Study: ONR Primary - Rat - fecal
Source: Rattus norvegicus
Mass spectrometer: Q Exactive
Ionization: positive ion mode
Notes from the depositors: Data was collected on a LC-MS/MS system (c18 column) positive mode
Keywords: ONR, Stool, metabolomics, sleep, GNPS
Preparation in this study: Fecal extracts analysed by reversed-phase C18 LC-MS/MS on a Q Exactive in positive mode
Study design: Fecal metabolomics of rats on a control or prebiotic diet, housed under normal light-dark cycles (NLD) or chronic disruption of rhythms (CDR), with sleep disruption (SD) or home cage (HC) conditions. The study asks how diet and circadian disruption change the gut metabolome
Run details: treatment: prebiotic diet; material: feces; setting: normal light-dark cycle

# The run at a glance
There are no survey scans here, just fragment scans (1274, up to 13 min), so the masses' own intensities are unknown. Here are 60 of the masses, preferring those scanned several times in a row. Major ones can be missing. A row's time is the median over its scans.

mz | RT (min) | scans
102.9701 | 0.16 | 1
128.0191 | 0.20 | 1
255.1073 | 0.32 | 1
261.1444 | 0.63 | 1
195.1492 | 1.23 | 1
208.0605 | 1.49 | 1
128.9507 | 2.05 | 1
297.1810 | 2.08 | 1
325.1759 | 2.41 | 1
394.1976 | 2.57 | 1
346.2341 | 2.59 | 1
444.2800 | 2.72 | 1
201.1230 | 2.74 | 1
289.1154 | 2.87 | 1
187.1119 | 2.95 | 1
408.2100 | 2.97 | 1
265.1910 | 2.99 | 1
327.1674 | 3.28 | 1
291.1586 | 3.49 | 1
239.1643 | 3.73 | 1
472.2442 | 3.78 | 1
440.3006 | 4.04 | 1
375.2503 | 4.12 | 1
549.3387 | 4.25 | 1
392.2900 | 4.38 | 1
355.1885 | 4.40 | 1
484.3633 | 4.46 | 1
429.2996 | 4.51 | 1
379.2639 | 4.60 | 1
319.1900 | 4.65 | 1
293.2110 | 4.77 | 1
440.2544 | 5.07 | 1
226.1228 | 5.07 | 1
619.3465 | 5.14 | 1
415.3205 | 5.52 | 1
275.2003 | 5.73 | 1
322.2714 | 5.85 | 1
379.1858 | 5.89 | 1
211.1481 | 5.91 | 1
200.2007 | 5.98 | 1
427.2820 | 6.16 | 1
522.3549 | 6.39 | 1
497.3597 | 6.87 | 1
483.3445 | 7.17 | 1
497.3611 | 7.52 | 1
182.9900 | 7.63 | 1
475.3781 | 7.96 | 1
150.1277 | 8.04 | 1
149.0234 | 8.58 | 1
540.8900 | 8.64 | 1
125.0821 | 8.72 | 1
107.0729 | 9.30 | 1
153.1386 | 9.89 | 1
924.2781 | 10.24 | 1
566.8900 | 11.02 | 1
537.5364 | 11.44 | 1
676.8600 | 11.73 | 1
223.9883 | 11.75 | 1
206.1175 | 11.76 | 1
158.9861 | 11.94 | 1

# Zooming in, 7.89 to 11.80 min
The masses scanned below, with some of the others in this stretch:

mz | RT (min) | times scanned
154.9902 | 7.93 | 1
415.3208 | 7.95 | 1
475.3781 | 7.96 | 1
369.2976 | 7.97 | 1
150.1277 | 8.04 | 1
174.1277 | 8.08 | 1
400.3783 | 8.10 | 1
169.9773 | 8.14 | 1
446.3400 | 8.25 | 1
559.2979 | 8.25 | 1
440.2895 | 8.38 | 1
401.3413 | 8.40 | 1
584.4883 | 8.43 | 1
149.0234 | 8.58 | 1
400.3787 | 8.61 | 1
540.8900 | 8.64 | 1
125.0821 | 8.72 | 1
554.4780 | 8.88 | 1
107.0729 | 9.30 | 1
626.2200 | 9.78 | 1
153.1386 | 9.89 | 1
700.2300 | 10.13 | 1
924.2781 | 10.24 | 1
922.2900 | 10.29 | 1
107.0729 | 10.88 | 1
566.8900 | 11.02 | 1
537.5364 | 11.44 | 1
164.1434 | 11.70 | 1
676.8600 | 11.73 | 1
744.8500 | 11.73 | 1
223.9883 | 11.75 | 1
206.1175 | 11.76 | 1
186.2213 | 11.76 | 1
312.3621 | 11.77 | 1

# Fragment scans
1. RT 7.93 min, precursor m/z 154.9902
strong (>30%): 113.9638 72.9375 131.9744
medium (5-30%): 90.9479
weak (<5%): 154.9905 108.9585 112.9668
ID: Likely inorganic or metal-containing ion. Confidence 0.80.

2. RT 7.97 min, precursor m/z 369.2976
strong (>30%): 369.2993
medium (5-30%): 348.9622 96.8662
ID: Composition C20H42NaO4+; not identified further. This ion alone may not settle the call.

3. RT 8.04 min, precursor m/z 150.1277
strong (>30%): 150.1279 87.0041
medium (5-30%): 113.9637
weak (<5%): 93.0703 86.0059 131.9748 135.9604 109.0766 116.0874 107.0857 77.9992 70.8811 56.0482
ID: Ion formula probably C10H16N+.

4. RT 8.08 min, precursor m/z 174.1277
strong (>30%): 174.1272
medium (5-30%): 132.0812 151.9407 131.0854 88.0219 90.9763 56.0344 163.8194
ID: C12H16N+; most likely C12H15N as [M+H]+. No structure assigned.

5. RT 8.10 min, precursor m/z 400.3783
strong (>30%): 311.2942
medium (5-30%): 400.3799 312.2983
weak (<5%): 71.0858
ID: Composition C24H50NO3+; not identified further. Confidence 0.98.
Annotated peaks: 400.3799 C24H50NO3+ (precursor) | 311.2942 C20H39O2+
Chance of each structure for C24H50NO3 [M]+: 0.42 2-hydroxyethyl-dimethyl-(2-octadecanoyloxyethyl)azanium, CCCCCCCCCCCCCCCCCC(=O)OCC[N+](C)(C)CCO | 0.58 other

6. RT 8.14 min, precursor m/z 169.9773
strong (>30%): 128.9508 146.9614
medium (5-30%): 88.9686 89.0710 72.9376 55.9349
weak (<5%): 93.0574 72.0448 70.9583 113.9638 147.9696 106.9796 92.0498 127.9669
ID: Likely inorganic or metal-containing ion. Confidence 0.80.

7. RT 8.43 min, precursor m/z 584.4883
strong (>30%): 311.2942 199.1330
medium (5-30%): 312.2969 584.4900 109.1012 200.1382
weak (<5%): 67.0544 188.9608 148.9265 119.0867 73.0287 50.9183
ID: Formula candidates: C34H66NO6+ 0.83. If C34H66NO6+: peaks explained: 311.2942 C20H39O2+, 199.1330 C11H19O3+, 109.1012 C8H13+, 67.0544 C5H7+.

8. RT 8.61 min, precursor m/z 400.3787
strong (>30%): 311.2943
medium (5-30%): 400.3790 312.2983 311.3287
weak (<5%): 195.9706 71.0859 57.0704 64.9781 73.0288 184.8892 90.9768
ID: Tentatively 2-hydroxyethyl-dimethyl-(2-octadecanoyloxyethyl)azanium, CCCCCCCCCCCCCCCCCC(=O)OCC[N+](C)(C)CCO or a related isomer (C24H50NO3, [M]+). Confidence 0.51.
Annotated peaks: 400.3790 C24H50NO3+ (precursor) | 311.2943 C20H39O2+
Chance of each structure for C24H50NO3 [M]+: 0.24 2-hydroxyethyl-dimethyl-(2-octadecanoyloxyethyl)azanium, CCCCCCCCCCCCCCCCCC(=O)OCC[N+](C)(C)CCO | 0.76 other

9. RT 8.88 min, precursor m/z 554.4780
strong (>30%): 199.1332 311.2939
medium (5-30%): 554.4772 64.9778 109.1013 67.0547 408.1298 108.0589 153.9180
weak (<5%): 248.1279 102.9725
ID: Formula candidates: C33H64NO5+ 0.90. If C33H64NO5+: fragments: 311.2939 C20H39O2+, 199.1332 C11H19O3+, 109.1013 C8H13+, 67.0547 C5H7+.

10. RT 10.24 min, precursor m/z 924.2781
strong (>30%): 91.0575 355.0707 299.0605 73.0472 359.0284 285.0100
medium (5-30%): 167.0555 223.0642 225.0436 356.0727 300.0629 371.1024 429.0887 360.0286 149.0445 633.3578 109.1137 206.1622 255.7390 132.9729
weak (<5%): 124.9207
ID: Likely siloxane background ion. Confidence 0.95.

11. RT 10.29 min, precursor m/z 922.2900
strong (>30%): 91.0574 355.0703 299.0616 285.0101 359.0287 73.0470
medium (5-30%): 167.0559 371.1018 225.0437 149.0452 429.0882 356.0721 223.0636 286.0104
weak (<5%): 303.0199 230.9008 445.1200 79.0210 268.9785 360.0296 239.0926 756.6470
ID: Likely siloxane background ion. Confidence 0.95.

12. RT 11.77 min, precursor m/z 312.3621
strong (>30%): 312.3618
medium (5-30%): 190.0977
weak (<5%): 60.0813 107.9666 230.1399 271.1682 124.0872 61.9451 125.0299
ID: By mass alone: 60.0813 C3H10N+.

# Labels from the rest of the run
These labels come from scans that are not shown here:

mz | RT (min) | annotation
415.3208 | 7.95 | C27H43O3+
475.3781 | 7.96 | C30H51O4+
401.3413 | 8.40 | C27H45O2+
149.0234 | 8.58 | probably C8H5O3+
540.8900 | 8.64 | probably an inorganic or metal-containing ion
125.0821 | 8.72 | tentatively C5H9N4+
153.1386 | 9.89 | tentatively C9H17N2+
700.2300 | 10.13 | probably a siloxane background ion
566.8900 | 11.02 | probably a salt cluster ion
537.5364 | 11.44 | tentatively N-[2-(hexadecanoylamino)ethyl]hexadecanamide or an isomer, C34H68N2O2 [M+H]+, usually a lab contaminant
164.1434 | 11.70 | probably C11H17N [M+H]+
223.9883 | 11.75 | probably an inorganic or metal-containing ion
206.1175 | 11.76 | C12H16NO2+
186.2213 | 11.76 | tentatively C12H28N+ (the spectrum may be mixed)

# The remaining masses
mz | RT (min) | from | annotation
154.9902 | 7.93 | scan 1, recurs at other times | probably an inorganic or metal-containing ion (perhaps background, or a peak's tail)
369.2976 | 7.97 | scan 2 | probably C20H42NaO4+
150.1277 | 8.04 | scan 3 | tentatively C10H16N+
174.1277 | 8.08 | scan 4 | probably C12H15N [M+H]+
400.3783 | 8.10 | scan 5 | C24H50NO3+
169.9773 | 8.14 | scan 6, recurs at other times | probably an inorganic or metal-containing ion (perhaps background, or a peak's tail)
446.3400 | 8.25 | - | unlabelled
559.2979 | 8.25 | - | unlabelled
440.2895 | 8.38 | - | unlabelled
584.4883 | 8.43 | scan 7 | unlabelled
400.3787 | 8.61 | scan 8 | tentatively 2-hydroxyethyl-dimethyl-(2-octadecanoyloxyethyl)azanium or an isomer, C24H50NO3 [M]+, usually a lab contaminant
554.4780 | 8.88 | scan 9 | unlabelled
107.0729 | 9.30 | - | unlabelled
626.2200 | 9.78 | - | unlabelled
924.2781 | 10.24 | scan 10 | probably a siloxane background ion
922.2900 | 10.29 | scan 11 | probably a siloxane background ion
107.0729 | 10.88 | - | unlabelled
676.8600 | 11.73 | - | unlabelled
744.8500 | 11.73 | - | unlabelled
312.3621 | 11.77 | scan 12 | unlabelled